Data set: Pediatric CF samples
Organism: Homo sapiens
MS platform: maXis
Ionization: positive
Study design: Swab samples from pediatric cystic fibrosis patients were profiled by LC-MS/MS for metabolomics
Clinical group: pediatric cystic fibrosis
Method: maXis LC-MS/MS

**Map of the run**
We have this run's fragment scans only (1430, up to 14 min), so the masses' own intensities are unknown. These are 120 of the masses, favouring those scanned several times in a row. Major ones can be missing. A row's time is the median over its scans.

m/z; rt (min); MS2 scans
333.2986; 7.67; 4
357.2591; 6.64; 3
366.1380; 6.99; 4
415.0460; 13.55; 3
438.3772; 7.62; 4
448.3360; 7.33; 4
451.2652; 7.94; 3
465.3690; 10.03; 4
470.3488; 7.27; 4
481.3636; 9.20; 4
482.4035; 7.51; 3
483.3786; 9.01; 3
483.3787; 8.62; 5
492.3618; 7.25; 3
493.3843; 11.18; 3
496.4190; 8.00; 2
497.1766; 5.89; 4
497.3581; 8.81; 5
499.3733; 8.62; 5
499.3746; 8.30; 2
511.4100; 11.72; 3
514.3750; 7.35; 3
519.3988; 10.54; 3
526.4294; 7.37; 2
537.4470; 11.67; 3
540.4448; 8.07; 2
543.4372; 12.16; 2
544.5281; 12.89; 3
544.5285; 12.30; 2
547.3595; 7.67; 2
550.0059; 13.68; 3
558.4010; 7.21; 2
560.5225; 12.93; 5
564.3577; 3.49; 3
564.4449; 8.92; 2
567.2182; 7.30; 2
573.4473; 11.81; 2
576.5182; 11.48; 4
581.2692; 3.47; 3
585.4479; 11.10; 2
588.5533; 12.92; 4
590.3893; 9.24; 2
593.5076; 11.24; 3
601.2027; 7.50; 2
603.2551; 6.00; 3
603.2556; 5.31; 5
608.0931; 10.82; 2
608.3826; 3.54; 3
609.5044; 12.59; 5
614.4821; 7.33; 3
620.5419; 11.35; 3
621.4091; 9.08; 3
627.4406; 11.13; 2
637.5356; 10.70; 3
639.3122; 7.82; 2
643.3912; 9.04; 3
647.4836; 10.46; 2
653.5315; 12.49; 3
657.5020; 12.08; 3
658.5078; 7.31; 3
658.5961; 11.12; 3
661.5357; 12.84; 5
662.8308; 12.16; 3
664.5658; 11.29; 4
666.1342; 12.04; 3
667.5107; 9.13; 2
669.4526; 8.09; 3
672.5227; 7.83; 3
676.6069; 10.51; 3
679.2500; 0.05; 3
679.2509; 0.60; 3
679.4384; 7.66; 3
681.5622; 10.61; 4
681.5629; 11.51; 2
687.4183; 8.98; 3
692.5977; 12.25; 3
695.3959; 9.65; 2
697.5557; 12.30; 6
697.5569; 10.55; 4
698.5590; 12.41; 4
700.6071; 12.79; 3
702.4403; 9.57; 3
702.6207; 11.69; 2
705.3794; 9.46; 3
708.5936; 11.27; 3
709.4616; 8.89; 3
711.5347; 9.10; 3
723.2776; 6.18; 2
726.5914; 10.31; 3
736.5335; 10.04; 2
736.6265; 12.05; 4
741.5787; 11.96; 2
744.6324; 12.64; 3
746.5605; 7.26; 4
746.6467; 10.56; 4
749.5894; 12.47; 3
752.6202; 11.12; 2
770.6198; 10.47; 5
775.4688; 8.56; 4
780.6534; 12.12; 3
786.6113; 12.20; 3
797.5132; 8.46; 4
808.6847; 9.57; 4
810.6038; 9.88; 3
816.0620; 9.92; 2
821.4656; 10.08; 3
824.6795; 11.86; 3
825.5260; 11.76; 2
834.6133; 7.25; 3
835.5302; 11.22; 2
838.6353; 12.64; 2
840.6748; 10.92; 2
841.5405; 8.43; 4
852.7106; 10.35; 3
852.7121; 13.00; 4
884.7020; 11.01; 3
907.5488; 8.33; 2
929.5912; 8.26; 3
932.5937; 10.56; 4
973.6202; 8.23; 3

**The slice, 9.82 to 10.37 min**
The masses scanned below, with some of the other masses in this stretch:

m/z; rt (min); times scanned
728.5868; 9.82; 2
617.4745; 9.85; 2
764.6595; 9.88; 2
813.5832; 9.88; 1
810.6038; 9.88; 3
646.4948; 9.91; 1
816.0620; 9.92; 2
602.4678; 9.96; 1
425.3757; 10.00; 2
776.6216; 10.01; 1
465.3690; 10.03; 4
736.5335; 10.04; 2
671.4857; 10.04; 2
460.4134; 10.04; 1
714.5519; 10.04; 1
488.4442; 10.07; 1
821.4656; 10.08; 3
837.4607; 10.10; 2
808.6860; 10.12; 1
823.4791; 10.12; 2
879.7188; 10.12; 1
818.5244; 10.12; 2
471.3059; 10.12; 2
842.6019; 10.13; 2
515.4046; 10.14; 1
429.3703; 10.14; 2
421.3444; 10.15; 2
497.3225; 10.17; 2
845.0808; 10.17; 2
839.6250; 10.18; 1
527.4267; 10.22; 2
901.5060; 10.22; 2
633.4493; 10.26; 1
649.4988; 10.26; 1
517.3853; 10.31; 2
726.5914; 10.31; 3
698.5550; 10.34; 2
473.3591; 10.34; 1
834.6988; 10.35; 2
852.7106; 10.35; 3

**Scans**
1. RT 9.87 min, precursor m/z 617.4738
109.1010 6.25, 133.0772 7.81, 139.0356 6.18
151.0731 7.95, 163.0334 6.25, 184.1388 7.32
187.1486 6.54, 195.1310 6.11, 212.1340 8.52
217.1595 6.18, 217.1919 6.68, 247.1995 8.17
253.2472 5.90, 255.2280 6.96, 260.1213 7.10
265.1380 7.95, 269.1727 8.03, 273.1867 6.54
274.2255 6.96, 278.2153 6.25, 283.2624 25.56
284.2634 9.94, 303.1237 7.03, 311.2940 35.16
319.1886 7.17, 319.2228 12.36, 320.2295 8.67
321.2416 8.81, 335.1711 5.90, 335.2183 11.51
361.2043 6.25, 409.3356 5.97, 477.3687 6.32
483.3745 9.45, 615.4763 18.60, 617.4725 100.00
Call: Tentative composition C36H66NaO6+. This scan alone may not settle the call.

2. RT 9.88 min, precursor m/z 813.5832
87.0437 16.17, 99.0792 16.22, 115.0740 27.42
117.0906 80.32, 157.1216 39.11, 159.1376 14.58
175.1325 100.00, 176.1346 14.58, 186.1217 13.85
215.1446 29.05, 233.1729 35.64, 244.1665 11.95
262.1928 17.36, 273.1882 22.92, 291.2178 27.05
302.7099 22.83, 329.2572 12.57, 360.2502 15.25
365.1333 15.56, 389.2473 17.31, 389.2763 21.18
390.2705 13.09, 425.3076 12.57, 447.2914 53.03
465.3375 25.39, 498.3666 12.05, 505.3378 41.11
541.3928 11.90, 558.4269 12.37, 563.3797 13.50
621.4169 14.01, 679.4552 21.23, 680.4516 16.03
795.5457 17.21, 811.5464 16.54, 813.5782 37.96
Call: Small ions: 159.1376 C9H19O2+, 117.0906 C6H13O2+, 87.0437 C4H7O2+.

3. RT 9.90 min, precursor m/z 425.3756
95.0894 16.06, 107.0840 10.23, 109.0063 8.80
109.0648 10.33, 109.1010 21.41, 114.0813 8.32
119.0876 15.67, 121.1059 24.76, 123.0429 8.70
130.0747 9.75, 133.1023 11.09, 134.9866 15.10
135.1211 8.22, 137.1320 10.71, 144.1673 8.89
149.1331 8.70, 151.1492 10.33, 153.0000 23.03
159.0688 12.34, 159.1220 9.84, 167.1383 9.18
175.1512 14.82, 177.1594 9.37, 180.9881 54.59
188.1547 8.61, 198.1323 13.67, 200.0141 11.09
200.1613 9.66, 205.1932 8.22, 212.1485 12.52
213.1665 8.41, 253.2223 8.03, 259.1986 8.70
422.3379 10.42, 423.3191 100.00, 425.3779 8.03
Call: Tentative composition C30H49O+. Much of the strong signal is not assigned to this ion.

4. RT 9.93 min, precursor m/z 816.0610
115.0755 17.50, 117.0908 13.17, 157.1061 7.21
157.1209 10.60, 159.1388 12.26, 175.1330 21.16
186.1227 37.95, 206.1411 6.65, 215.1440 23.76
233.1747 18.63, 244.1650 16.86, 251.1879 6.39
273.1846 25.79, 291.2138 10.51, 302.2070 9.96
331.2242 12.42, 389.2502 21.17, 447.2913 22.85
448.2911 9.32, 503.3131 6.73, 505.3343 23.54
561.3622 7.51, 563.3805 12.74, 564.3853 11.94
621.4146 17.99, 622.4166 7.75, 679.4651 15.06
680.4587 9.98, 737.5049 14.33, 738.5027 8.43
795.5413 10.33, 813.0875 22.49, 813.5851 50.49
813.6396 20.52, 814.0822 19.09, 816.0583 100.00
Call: Small ions: 117.0908 C6H13O2+, 115.0755 C6H11O2+.

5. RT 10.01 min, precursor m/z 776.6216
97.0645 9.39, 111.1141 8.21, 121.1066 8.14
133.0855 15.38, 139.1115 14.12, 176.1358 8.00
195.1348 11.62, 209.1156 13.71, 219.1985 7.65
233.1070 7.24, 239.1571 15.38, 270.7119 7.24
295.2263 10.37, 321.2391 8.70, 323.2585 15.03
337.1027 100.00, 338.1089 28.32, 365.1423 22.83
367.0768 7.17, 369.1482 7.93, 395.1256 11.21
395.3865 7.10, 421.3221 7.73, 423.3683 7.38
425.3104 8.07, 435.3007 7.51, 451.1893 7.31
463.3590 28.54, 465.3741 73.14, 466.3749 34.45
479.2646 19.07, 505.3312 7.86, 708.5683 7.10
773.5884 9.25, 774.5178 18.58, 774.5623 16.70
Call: Small ions: 139.1115 C9H15O+, 133.0855 C6H13O3+, 97.0645 C6H9O+.

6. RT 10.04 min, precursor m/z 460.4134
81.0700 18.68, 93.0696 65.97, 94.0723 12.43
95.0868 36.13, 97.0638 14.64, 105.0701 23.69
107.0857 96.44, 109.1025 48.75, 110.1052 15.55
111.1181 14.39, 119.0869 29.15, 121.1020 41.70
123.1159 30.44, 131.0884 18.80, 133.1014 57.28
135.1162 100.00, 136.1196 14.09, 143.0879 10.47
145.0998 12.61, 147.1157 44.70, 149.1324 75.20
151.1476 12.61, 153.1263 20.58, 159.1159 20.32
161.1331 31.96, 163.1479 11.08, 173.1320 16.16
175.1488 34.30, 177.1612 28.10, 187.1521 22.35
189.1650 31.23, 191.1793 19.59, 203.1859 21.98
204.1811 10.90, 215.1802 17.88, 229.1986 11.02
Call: C30H54NO2+; most likely C30H50O2 as [M+NH4]+. No structure assigned. Class: Prenol lipids. This scan alone may not settle the call.
Peak formulas, by exact mass: 81.0700: C6H9+ | 93.0696: C7H9+ | 97.0638: C6H9O+ | 105.0701: C8H9+ | 107.0857: C8H11+ | 123.1159: C9H15+ | 133.1014: C10H13+ | 135.1162: C10H15+ | 145.0998: C11H13+ | 147.1157: C11H15+ | 149.1324: C11H17+ | 151.1476: C11H19+ | 153.1263: C10H17O+ | 159.1159: C12H15+ | 163.1479: C12H19+ | 173.1320: C13H17+ | 191.1793: C14H23+

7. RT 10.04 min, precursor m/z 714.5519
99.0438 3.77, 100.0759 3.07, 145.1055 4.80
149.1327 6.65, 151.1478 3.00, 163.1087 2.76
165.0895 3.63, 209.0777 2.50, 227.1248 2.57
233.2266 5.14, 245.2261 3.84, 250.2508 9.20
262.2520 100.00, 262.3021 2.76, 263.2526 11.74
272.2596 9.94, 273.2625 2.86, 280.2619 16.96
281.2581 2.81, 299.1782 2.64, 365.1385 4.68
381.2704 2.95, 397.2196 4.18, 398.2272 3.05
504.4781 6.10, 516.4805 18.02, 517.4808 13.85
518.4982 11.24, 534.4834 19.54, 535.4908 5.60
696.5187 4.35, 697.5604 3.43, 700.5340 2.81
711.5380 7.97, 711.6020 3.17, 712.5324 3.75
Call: Tentatively the lipid HexCer 34:2;O3 (C40H75NO9, [M+H]+).
Peak formulas, by exact mass: 149.1327: C11H17+ | 233.2266: C17H29+ | 262.2520: C18H32N+ | 280.2619: C18H34NO+ | 504.4781: C33H62NO2+ | 517.4808: C31H65O5+

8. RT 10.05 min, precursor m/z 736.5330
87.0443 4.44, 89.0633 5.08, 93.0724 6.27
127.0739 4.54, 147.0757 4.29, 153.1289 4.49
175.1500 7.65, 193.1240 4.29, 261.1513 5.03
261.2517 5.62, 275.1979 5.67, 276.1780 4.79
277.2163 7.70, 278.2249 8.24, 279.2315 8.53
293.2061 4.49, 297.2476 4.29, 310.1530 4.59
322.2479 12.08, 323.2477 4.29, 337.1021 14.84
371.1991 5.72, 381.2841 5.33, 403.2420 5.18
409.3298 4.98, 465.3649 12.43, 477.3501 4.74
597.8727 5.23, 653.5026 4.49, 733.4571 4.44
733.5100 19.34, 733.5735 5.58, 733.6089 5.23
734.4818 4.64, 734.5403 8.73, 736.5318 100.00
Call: Appears at about the same time as scan 7, and together they fit one molecule, C40H75NO9, as [M+H]+ there and [M+Na]+ here. So this ion is probably C40H75NNaO9+.

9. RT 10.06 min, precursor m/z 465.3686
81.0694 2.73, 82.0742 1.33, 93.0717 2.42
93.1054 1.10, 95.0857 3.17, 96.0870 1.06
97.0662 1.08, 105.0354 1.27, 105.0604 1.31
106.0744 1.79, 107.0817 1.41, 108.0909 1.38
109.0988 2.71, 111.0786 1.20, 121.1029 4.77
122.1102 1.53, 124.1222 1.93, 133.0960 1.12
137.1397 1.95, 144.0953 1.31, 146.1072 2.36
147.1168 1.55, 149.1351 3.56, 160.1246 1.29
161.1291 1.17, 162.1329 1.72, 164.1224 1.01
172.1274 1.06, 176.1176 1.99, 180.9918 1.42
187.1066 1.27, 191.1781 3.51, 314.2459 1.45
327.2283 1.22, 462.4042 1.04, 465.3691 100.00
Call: Elutes with scan 6, and together they fit one molecule, C30H50O2, as [M+NH4]+ there and [M+Na]+ here. So this ion is probably C30H50NaO2+.

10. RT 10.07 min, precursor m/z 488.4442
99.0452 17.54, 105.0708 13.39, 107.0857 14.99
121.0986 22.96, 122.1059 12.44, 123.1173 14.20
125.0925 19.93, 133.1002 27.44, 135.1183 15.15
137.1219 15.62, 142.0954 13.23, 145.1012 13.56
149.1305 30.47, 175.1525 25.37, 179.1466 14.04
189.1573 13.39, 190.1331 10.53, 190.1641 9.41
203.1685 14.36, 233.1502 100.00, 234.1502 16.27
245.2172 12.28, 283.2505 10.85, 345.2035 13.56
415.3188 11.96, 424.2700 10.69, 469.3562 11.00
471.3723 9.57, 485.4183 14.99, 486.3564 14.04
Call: Tentative composition C32H58NO2+. Much of the strong signal is not assigned to this ion.

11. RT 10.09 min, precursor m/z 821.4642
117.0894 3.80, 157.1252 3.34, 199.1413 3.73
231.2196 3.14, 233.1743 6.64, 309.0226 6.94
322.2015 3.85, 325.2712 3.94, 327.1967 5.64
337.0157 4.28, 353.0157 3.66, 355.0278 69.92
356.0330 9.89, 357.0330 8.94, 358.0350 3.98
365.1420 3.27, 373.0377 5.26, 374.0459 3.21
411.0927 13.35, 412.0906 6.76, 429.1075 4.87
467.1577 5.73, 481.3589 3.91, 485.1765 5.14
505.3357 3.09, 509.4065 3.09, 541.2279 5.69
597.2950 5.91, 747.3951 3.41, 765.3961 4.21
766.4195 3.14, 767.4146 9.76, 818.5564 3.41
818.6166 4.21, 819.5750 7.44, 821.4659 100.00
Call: Tentative composition C42H70NaO14+. This scan alone may not settle the call.
Peak formulas, by exact mass: 233.1743: C12H25O4+ | 309.0226: C13H9O9+ | 337.0157: C12H10NaO10+ | 411.0927: C18H19O11+ | 541.2279: C26H37O12+ | 767.4146: C38H64NaO14+ (C4H6 lost) | 821.4659: precursor

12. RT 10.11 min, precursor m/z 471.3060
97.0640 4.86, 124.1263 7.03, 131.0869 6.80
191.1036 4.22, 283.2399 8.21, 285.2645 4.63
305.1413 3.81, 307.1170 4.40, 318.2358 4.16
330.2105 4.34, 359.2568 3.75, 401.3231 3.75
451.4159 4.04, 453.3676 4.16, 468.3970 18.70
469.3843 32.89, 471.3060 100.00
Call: Ion formula C27H44NaO5+; adduct and structure open. This ion alone may not settle the call.

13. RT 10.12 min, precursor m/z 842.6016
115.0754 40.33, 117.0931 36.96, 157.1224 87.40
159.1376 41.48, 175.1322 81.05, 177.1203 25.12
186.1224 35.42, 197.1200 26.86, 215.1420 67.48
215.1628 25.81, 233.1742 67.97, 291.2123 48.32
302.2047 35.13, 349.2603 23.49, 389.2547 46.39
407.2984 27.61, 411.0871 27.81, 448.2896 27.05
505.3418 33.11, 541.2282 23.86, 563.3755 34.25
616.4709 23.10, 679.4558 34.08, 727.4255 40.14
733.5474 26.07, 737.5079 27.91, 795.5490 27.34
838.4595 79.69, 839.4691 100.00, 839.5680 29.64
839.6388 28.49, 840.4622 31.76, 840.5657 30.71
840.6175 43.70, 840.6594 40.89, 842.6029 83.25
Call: Small ions: 159.1376 C9H19O2+, 157.1224 C9H17O2+, 115.0754 C6H11O2+.

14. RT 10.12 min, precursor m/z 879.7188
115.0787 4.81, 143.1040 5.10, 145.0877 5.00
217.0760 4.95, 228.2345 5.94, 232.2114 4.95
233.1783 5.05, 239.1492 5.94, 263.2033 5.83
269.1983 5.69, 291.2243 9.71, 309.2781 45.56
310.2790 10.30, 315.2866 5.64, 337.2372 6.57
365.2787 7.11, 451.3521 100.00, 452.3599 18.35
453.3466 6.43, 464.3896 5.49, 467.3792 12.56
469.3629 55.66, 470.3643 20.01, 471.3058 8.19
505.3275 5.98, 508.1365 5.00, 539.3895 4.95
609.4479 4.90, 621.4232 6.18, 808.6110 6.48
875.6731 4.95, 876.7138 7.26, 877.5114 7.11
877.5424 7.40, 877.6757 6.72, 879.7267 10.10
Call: Tentative composition C58H96NaO4+. This scan alone may not settle the call.
Peak formulas, by exact mass: 309.2781: C20H37O2+ | 337.2372: C20H33O4+ | 365.2787: C24H38NaO+ | 451.3521: C29H48NaO2+ | 452.3599: C29H49NaO2+• | 469.3629: C29H50NaO3+ | 879.7267: precursor

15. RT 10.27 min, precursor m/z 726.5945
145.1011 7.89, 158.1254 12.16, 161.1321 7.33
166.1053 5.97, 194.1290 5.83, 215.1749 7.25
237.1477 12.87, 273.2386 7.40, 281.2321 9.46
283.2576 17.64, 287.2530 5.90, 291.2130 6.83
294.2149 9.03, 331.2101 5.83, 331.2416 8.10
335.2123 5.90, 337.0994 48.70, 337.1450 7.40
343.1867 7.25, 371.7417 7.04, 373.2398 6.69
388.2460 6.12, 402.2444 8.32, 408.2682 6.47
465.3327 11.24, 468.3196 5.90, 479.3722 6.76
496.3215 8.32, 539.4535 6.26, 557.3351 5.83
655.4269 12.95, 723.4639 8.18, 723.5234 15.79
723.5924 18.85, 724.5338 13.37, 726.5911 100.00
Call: Small ions: 161.1321 C12H17+, 145.1011 C11H13+.

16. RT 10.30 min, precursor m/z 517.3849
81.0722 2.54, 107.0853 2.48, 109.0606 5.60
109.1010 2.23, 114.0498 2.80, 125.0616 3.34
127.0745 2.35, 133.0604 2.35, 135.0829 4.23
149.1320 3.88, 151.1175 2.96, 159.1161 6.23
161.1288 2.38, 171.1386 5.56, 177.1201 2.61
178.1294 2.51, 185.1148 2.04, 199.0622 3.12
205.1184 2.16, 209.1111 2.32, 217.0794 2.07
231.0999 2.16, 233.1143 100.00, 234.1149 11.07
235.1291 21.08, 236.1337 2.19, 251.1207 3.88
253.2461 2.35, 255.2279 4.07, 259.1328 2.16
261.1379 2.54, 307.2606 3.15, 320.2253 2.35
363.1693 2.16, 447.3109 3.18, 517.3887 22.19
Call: Tentative composition C30H54NaO5+. This ion alone may not settle the call.
Peak formulas, by exact mass: 159.1161: C12H15+ | 233.1143: C12H18NaO3+ | 235.1291: C12H20NaO3+ | 517.3887: precursor

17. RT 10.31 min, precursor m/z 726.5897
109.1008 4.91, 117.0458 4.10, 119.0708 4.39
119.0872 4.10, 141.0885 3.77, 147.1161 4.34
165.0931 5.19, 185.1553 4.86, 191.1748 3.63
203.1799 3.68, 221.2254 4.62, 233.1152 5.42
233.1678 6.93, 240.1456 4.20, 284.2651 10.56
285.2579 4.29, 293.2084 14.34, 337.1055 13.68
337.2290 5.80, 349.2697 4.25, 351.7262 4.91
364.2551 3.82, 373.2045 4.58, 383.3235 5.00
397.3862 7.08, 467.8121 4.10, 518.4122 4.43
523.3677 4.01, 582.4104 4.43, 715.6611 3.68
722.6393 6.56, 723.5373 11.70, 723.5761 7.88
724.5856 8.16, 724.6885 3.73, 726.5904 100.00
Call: Small ions: 147.1161 C11H15+, 119.0708 C5H11O3+, 109.1008 C8H13+.

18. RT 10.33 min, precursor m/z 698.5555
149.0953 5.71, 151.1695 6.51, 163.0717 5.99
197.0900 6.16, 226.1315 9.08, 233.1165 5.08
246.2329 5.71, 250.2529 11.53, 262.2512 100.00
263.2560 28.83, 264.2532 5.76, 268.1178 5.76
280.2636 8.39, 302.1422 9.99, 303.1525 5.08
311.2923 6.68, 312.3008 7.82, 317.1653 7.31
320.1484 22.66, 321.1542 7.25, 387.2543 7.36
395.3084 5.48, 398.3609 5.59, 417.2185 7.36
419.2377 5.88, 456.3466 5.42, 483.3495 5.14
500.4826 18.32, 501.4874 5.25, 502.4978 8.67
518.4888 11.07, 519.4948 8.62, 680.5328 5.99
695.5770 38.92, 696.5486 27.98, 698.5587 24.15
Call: Probably HexCer 34:2;O2, C40H75NO8, as [M+H]+.
Peak formulas, by exact mass: 149.0953: C10H13O+ | 233.1165: C14H17O3+ | 250.2529: C17H32N+ | 262.2512: C18H32N+ | 268.1178: C13H18NO5+ | 280.2636: C18H34NO+ | 311.2923: C20H39O2+ | 320.1484: C17H22NO5+ | 398.3609: C24H48NO3+ | 500.4826: C34H62NO+ | 502.4978: C34H64NO+ | 698.5587: precursor

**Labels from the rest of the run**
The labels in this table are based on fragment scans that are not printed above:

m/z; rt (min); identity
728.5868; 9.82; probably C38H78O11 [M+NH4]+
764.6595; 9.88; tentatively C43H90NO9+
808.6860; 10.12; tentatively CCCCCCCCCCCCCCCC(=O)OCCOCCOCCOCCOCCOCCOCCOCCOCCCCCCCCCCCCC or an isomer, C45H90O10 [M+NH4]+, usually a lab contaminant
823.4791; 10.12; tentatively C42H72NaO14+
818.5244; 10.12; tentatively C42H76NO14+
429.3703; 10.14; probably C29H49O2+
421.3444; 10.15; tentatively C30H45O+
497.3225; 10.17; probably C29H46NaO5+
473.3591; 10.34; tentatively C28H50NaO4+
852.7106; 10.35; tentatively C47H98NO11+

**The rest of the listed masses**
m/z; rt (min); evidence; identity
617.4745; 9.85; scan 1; tentatively C36H66NaO6+
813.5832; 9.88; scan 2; no label
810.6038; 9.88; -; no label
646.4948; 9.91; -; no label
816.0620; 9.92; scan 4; no label
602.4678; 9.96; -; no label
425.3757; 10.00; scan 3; tentatively C30H49O+ (the spectrum may be mixed)
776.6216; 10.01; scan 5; no label
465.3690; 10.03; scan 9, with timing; probably [M+Na]+ of the molecule that gives 460.4134 (C30H50O2)
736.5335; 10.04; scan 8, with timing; probably [M+Na]+ of the molecule that gives 714.5519 (tentatively HexCer 34:2;O3)
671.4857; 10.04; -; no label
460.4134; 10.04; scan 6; probably C30H50O2 [M+NH4]+
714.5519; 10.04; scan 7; tentatively HexCer 34:2;O3, C40H75NO9 [M+H]+
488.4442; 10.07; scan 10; tentatively C32H58NO2+ (the spectrum may be mixed)
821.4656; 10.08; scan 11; tentatively C42H70NaO14+
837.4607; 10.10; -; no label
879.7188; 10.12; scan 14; tentatively C58H96NaO4+
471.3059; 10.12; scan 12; probably C27H44NaO5+
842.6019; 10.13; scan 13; no label
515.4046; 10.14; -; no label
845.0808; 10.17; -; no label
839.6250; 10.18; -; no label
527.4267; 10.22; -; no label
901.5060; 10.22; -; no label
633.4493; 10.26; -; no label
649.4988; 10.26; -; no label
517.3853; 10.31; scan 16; tentatively C30H54NaO5+
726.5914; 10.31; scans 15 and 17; no label
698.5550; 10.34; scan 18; likely HexCer 34:2;O2, C40H75NO8 [M+H]+
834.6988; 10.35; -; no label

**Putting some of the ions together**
- At 10.04 min, 2 masses probably come from one molecule, C30H50O2: 460.4134 [M+NH4]+ and 465.3690 [M+Na]+.
- At 10.04 min, 2 masses probably come from one molecule, tentatively HexCer 34:2;O3 (C40H75NO9): 714.5519 [M+H]+ and 736.5335 [M+Na]+.